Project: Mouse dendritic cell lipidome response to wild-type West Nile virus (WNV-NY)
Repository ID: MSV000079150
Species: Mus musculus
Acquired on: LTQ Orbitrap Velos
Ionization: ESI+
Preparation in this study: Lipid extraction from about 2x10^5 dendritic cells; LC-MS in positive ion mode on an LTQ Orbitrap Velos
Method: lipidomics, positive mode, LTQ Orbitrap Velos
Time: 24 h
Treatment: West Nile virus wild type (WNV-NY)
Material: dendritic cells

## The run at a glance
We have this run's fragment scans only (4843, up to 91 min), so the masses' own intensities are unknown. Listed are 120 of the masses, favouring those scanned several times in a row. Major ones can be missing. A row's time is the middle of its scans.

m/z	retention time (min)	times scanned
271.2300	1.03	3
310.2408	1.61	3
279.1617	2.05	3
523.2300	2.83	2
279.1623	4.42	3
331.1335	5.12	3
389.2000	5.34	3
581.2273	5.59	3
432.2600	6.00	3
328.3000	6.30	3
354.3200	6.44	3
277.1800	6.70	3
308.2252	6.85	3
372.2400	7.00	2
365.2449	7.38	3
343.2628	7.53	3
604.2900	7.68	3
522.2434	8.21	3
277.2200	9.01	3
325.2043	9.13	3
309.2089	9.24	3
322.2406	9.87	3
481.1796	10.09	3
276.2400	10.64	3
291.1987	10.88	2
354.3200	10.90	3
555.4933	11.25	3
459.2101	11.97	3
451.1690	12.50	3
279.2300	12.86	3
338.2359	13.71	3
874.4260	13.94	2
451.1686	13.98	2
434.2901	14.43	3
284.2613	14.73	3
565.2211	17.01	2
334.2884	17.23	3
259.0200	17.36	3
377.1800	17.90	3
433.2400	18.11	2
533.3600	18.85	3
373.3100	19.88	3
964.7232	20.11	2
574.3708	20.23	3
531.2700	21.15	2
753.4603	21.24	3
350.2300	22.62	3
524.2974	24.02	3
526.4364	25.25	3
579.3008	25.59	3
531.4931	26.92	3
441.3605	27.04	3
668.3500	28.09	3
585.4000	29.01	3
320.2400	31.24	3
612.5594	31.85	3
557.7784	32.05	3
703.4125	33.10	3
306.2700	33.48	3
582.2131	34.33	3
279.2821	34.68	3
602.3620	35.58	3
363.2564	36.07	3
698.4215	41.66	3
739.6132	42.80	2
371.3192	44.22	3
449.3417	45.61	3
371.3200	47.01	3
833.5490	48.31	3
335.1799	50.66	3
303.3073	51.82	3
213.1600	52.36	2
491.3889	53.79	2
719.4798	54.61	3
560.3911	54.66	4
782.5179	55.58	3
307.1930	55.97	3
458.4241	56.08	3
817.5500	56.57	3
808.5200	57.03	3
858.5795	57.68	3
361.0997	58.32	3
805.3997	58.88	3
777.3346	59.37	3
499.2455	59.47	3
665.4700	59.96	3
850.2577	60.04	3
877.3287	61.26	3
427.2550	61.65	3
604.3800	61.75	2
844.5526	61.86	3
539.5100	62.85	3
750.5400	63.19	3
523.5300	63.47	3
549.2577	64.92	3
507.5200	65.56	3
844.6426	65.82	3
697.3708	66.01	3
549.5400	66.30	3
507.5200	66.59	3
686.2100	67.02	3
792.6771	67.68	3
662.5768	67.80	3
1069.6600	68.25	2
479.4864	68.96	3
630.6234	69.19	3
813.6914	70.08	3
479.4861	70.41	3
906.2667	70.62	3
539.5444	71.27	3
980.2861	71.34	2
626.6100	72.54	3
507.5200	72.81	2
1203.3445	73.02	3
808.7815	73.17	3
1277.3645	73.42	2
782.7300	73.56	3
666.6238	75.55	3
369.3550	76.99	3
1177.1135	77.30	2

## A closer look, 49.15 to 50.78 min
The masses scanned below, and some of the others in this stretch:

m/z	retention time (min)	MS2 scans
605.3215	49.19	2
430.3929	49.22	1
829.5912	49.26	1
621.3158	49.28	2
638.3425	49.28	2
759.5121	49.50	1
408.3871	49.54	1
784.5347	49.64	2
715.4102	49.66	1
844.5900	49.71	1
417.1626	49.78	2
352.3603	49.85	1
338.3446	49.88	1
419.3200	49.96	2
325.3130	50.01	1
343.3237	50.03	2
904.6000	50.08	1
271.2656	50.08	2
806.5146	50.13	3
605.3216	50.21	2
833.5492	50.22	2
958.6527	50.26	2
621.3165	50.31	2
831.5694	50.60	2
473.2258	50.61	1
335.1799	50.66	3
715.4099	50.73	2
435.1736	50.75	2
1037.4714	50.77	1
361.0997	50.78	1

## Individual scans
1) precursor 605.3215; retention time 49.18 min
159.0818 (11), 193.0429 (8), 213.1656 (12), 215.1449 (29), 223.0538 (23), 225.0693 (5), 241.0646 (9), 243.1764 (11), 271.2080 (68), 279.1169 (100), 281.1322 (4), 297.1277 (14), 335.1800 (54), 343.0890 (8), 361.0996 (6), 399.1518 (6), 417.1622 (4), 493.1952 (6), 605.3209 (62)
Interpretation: [M+H]+ of Bis (2,4-di-tert-butylphenyl) pentaerythritol diphosphite (C33H50O6P2); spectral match. CC(C)(C)c1ccc(OP2OCC3(CO2)COP(Oc2ccc(C(C)(C)C)cc2C(C)(C)C)OC3)c(C(C)(C)C)c1.
Annotated peaks:
  605.3209 C33H51O6P2+ (precursor)
  335.1800 C19H28O3P+
  279.1169 C15H20O3P+
  271.2080 C19H27O+
  243.1764 C17H23O+
  223.0538 C11H12O3P+
  215.1449 C15H19O+
  213.1656 C16H21+
  159.0818 C11H11O+

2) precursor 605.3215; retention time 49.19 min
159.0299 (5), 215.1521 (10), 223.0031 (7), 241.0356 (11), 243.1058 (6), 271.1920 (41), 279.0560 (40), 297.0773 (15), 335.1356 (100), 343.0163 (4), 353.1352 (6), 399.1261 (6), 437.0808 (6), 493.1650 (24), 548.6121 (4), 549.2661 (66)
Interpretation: Ion formula C33H51O6P2+; adduct and structure open. This scan alone may not settle the call.

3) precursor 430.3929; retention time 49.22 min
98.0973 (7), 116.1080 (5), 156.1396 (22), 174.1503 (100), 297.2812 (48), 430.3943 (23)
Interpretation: C25H52NO4+; most likely C25H51NO4 as [M+H]+. No structure assigned. Estimated probability 0.98. Class: Fatty Acyls.
Annotated peaks:
  430.3943 C25H52NO4+ (precursor)
  297.2812 C19H37O2+ loss of C6H15NO2
  174.1503 C9H20NO2+
  156.1396 C9H18NO+
  116.1080 C6H14NO+
  98.0973 C6H12N+
Candidates for C25H51NO4 [M+H]+, with the chance of each:
  CCCCCCCCCCCCCCCC(=O)OC(C)CN(CC(C)O)CC(C)O (in silico) (0.17)
  something else (0.83)

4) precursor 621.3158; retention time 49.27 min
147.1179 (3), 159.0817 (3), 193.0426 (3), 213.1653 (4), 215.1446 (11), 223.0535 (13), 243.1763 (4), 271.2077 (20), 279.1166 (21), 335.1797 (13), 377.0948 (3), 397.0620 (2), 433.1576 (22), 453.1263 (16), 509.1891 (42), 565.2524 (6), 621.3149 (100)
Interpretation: C33H51O7P2+; most likely C33H50O7P2 as [M+H]+. No structure assigned. Estimated probability 0.96. Class: Benzene and substituted derivatives.
Annotated peaks:
  621.3149 C33H51O7P2+ (precursor)
  565.2524 C29H43O7P2+ loss of C4H8
  509.1891 C25H35O7P2+ loss of C8H16
  453.1263 C21H27O7P2+ loss of C12H24
  433.1576 C19H31O7P2+ loss of C14H20
  397.0620 C17H19O7P2+
  377.0948 C15H23O7P2+
  335.1797 C19H28O3P+
  279.1166 C15H20O3P+
  271.2077 C19H27O+
  243.1763 C17H23O+
  223.0535 C11H12O3P+
  215.1446 C15H19O+
  213.1653 C16H21+
  159.0817 C11H11O+
  147.1179 C11H15+

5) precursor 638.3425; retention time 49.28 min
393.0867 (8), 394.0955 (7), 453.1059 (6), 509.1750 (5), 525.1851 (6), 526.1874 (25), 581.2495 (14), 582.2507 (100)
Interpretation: Ion formula C33H54NO7P2+; adduct and structure open. Another ion of the same compound would help confirm this. Much of the strong signal is not assigned to this ion.

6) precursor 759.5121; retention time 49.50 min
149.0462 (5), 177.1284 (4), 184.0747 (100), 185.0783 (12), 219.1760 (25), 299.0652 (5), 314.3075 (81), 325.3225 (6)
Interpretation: Formula candidates: C36H77N2O10P2+ 0.08. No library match.

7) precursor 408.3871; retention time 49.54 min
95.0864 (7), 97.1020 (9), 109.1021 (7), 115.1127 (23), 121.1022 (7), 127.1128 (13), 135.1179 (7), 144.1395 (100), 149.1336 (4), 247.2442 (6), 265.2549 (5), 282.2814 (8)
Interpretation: Ion formula C26H50NO2+; adduct and structure open. Estimated probability 0.92.
Annotated peaks:
  282.2814 C18H36NO+ loss of C8H14O
  265.2549 C18H33O+ loss of C8H17NO
  247.2442 C18H31+ loss of C8H19NO2
  149.1336 C11H17+
  144.1395 C8H18NO+
  135.1179 C10H15+
  127.1128 C8H15O+
  121.1022 C9H13+
  115.1127 C7H15O+
  109.1021 C8H13+
  97.1020 C7H13+
  95.0864 C7H11+

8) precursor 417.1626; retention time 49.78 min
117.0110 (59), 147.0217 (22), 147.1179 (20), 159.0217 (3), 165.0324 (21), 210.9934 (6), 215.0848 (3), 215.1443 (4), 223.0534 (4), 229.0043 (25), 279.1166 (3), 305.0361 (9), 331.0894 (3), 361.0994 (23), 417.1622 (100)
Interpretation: [M+H]+ of C19H30O6P2; a weak lead is CC(C)(C)c1ccc(OP2OCC3(COP(O)OC3)CO2)c(C(C)(C)C)c1 or something close to it. Estimated probability 0.52.
Annotated peaks:
  417.1622 C19H31O6P2+ (precursor)
  361.0994 C15H23O6P2+ loss of C4H8
  331.0894 C14H21O5P2+ loss of C5H10O
  305.0361 C11H15O6P2+ loss of C8H16
  279.1166 C15H20O3P+ loss of C4H11O3P
  229.0043 C5H11O6P2+ loss of C14H20
  223.0534 C11H12O3P+ loss of C8H19O3P
  215.1443 C15H19O+
  215.0848 C10H16O3P+
  210.9934 C5H9O5P2+
  159.0217 C6H8O3P+
  147.1179 C11H15+
  147.0217 C5H8O3P+
Candidates for C19H30O6P2 [M+H]+, with the chance of each:
  CC(C)(C)c1ccc(OP2OCC3(COP(O)OC3)CO2)c(C(C)(C)C)c1 (0.35)
  CC(C)(C)c1cccc(C(C)(C)C)c1OP1OCC2(COP(O)OC2)CO1 (in silico) (0.03)
  something else (0.62)

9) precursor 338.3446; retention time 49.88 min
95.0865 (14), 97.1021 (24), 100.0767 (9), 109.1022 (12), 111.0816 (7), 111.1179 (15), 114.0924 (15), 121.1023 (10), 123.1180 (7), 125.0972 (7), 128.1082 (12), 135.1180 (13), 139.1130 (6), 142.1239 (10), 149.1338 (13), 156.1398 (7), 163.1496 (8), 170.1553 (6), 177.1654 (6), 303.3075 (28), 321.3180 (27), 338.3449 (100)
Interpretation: C22H44NO+; most likely C22H43NO as [M+H]+. No structure assigned. Estimated probability 0.97. Class: Fatty Acyls.
Annotated peaks:
  338.3449 C22H44NO+ (precursor)
  321.3180 C22H41O+ loss of NH3
  303.3075 C22H39+ loss of H2O + NH3
  177.1654 C13H21+
  170.1553 C10H20NO+ loss of C12H24
  163.1496 C12H19+
  156.1398 C9H18NO+ loss of C13H26
  149.1338 C11H17+
  142.1239 C8H16NO+ loss of C14H28
  139.1130 C9H15O+ loss of C13H29N
  135.1180 C10H15+
  128.1082 C7H14NO+
  125.0972 C8H13O+
  123.1180 C9H15+
  121.1023 C9H13+
  114.0924 C6H12NO+
  111.1179 C8H15+
  111.0816 C7H11O+
  109.1022 C8H13+
  100.0767 C5H10NO+
  97.1021 C7H13+
  95.0865 C7H11+

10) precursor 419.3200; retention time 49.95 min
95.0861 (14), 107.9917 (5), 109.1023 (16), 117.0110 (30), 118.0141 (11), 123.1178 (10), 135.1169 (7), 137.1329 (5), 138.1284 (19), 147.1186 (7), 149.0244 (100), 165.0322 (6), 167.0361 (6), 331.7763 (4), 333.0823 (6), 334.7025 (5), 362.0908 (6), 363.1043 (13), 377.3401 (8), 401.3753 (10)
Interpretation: Ion formula C26H43O4+; adduct and structure open. Estimated probability 0.95.
Annotated peaks:
  167.0361 C8H7O4+
  149.0244 C8H5O3+
  147.1186 C11H15+
  137.1329 C10H17+
  123.1178 C9H15+
  109.1023 C8H13+
  95.0861 C7H11+
Candidates for C26H42O4 [M+H]+, with the chance of each:
  Diisononyl phthalate, CC(C)CCCCCCOC(=O)c1ccccc1C(=O)OCCCCCCC(C)C (0.05)
  Octyl decyl phthalate, CCCCCCCCCCOC(=O)c1ccccc1C(=O)OCCCCCCCC (0.04)
  Dinonyl phthalate, CCCCCCCCCOC(=O)c1ccccc1C(=O)OCCCCCCCCC (0.04)
  something else (0.87)

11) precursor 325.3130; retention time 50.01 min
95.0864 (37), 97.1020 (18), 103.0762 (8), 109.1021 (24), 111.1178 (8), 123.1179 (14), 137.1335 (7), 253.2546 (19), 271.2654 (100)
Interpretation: Ion formula C21H41O2+; adduct and structure open. Estimated probability 0.94.
Annotated peaks:
  271.2654 C17H35O2+ loss of C4H6
  253.2546 C17H33O+ loss of C4H8O
  137.1335 C10H17+ loss of C11H24O2
  123.1179 C9H15+
  111.1178 C8H15+
  109.1021 C8H13+
  103.0762 C5H11O2+
  97.1020 C7H13+
  95.0864 C7H11+
Candidates, with the chance of each:
  cyclobutyl heptadecanoate, CCCCCCCCCCCCCCCCC(=O)OC1CCC1 as [M+H]+ (0.18)
  CCCCCCCCCCCCCCCCC(=O)OC(C)C(C)O as [M+H-H2O]+ (0.03)
  something else (0.79)

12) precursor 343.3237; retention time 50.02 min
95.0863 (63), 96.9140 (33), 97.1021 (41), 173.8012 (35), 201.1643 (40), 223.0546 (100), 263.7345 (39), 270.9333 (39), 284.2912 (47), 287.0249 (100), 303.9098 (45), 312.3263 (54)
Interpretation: Tentative composition C21H43O3+.

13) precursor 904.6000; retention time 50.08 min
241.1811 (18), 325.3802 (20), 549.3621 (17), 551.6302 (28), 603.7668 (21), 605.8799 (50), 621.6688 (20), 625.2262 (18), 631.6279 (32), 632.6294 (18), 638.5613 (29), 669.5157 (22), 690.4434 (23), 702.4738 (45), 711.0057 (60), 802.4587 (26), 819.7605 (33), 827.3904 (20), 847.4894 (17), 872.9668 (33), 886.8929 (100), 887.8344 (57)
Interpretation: Tentative composition C47H87NO13P+.

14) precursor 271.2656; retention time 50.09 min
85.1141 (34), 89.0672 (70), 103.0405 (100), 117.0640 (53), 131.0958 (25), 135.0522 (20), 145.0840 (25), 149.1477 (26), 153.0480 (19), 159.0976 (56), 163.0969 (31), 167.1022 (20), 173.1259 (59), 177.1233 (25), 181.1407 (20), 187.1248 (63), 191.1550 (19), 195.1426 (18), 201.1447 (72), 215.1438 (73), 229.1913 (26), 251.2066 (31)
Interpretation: Tentative composition C17H35O2+. Much of the strong signal is not assigned to this ion.

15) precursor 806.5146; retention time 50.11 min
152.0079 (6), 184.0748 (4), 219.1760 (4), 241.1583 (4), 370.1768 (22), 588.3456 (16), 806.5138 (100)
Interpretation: [M+Na]+ of C48H69N3O6; a weak lead is CC(C)Cc1cc(Cn2c(=O)n(Cc3cc(CC(C)C)c(O)c(C(C)(C)C)c3)c(=O)n(Cc3cc(CC(C)C)c(O)c(C(C)(C)C)c3)c2=O)cc(C(C)(C)C)c1O or something close to it. Estimated probability 0.51.
Annotated peaks:
  806.5138 C48H69N3NaO6+ (precursor)
  370.1768 C18H25N3NaO4+
  241.1583 C15H22NaO+
  219.1760 C15H23O+
  184.0748 C10H11NNaO+
  152.0079 C3H3N3NaO3+

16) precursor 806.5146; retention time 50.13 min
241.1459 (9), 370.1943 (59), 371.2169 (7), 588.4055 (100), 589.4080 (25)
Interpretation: C48H69N3NaO6+; most likely C48H69N3O6 as [M+Na]+. No structure assigned. Estimated probability 0.75. Class: Benzene and substituted derivatives. This scan alone may not settle the call.
Annotated peaks:
  371.2169 C16H32N2NaO6+
  370.1943 C24H24N3O+
  241.1459 C13H21O4+

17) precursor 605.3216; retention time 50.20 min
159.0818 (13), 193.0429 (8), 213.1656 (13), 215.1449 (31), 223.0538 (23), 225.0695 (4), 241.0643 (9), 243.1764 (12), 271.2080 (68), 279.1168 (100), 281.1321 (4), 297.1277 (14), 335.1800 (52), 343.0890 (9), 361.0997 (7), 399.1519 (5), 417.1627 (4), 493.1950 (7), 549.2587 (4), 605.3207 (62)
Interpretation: Bis (2,4-di-tert-butylphenyl) pentaerythritol diphosphite, CC(C)(C)c1ccc(OP2OCC3(CO2)COP(Oc2ccc(C(C)(C)C)cc2C(C)(C)C)OC3)c(C(C)(C)C)c1 or a close isomer (C33H50O6P2, [M+H]+). Estimated probability 0.91.
Annotated peaks:
  605.3207 C33H51O6P2+ (precursor)
  549.2587 C29H43O6P2+ loss of C4H8
  493.1950 C25H35O6P2+ loss of C8H16
  417.1627 C19H31O6P2+ loss of C14H20
  399.1519 C19H29O5P2+
  361.0997 C15H23O6P2+
  343.0890 C15H21O5P2+
  335.1800 C19H28O3P+
  281.1321 C15H22O3P+
  279.1168 C15H20O3P+
  271.2080 C19H27O+
  243.1764 C17H23O+
  225.0695 C11H14O3P+
  223.0538 C11H12O3P+
  215.1449 C15H19O+
  213.1656 C16H21+
  159.0818 C11H11O+
Candidates for C33H50O6P2 [M+H]+, with the chance of each:
  Bis (2,4-di-tert-butylphenyl) pentaerythritol diphosphite, CC(C)(C)c1ccc(OP2OCC3(CO2)COP(Oc2ccc(C(C)(C)C)cc2C(C)(C)C)OC3)c(C(C)(C)C)c1 (0.41)
  something else (0.59)

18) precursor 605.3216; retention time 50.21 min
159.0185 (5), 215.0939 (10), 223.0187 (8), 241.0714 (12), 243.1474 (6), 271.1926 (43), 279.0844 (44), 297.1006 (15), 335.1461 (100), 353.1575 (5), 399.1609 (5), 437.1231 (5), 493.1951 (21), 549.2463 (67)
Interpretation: Ion formula C33H51O6P2+; adduct and structure open. This scan alone may not settle the call.

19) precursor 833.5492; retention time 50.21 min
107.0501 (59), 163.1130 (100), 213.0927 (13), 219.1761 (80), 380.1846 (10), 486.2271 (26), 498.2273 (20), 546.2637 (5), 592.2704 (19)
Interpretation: Fragments with one fitting formula: 163.1130 C11H15O+, 107.0501 C7H7O+. No formula scored well. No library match.

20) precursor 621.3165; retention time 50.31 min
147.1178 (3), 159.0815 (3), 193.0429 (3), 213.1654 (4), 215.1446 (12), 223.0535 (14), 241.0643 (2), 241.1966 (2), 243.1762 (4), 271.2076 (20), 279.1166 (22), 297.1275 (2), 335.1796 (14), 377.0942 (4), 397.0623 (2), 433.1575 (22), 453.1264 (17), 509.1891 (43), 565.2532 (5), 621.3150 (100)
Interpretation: C33H51O7P2+; most likely C33H50O7P2 as [M+H]+. No structure assigned. Estimated probability 0.96.
Annotated peaks:
  621.3150 C33H51O7P2+ (precursor)
  565.2532 C29H43O7P2+ loss of C4H8
  509.1891 C25H35O7P2+ loss of C8H16
  453.1264 C21H27O7P2+ loss of C12H24
  433.1575 C19H31O7P2+ loss of C14H20
  397.0623 C17H19O7P2+
  377.0942 C15H23O7P2+
  335.1796 C19H28O3P+
  297.1275 C15H22O4P+
  279.1166 C15H20O3P+
  271.2076 C19H27O+
  243.1762 C17H23O+
  241.1966 C18H25+
  241.0643 C11H14O4P+
  223.0535 C11H12O3P+
  215.1446 C15H19O+
  213.1654 C16H21+
  159.0815 C11H11O+
  147.1178 C11H15+

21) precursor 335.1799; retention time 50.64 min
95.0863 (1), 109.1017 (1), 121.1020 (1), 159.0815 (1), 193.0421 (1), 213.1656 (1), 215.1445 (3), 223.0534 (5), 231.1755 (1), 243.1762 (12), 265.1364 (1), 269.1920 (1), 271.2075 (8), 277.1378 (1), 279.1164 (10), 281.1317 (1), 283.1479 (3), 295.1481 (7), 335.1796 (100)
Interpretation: Losses from the precursor: C4H8 to 279.1164. Fragments with one fitting formula: 121.1020 C9H13+, 95.0863 C7H11+. Formula candidates: C19H28O3P+ 0.25; C20H28ClO2+ 0.17. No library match.

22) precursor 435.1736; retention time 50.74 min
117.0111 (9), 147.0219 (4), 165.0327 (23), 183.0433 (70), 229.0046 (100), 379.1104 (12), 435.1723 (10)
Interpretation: C19H33O7P2+; most likely C19H32O7P2 as [M+H]+. No structure assigned. Estimated probability 0.94. Class: Benzene and substituted derivatives.
Annotated peaks:
  435.1723 C19H33O7P2+ (precursor)
  379.1104 C15H25O7P2+ loss of C4H8
  229.0046 C5H11O6P2+
  165.0327 C5H10O4P+
  147.0219 C5H8O3P+
Candidates for C19H32O7P2 [M+H]+, with the chance of each:
  CC(C)(C)c1ccc(OP2OCC(CO)(COP(O)O)CO2)c(C(C)(C)C)c1 (in silico) (0.20)
  something else (0.80)

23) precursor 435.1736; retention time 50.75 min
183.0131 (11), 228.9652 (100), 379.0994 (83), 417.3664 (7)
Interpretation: Ion formula C19H33O7P2+; adduct and structure open. This scan alone may not settle the call.

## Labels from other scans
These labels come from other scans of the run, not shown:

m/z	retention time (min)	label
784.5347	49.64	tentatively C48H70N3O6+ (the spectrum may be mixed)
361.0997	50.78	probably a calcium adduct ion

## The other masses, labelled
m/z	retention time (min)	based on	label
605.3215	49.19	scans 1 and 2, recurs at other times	putatively Bis (2,4-di-tert-butylphenyl) pentaerythritol diphosphite, C33H50O6P2 [M+H]+, usually a lab contaminant (perhaps background, or a peak's tail)
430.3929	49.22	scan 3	probably C25H51NO4 [M+H]+
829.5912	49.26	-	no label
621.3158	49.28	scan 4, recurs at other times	probably C33H50O7P2 [M+H]+ (perhaps background, or a peak's tail)
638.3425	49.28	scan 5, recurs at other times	probably C33H54NO7P2+ (the spectrum may be mixed) (perhaps background, or a peak's tail)
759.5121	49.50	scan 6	no label
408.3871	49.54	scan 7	C26H50NO2+
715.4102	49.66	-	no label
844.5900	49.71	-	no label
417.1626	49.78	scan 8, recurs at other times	tentatively CC(C)(C)c1ccc(OP2OCC3(COP(O)OC3)CO2)c(C(C)(C)C)c1 or an isomer, C19H30O6P2 [M+H]+, usually a lab contaminant (perhaps background, or a peak's tail)
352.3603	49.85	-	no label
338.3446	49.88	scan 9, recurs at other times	probably C22H43NO [M+H]+ (perhaps background, or a peak's tail)
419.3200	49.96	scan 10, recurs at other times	C26H43O4+ (perhaps background, or a peak's tail)
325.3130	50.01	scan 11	C21H41O2+
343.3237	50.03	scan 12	tentatively C21H43O3+
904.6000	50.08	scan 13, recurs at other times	tentatively C47H87NO13P+ (perhaps background, or a peak's tail)
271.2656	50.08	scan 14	tentatively C17H35O2+ (the spectrum may be mixed)
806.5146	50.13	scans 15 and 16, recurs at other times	tentatively CC(C)Cc1cc(Cn2c(=O)n(Cc3cc(CC(C)C)c(O)c(C(C)(C)C)c3)c(=O)n(Cc3cc(CC(C)C)c(O)c(C(C)(C)C)c3)c2=O)cc(C(C)(C)C)c1O or an isomer, C48H69N3O6 [M+Na]+, usually a lab contaminant (perhaps background, or a peak's tail)
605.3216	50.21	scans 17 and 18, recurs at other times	Bis (2,4-di-tert-butylphenyl) pentaerythritol diphosphite or an isomer, C33H50O6P2 [M+H]+, usually a lab contaminant (perhaps background, or a peak's tail)
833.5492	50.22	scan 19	no label
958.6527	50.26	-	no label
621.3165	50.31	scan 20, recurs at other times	probably C33H50O7P2 [M+H]+ (perhaps background, or a peak's tail)
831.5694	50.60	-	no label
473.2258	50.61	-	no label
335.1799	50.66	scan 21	no label
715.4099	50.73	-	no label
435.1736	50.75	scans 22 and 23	probably C19H32O7P2 [M+H]+
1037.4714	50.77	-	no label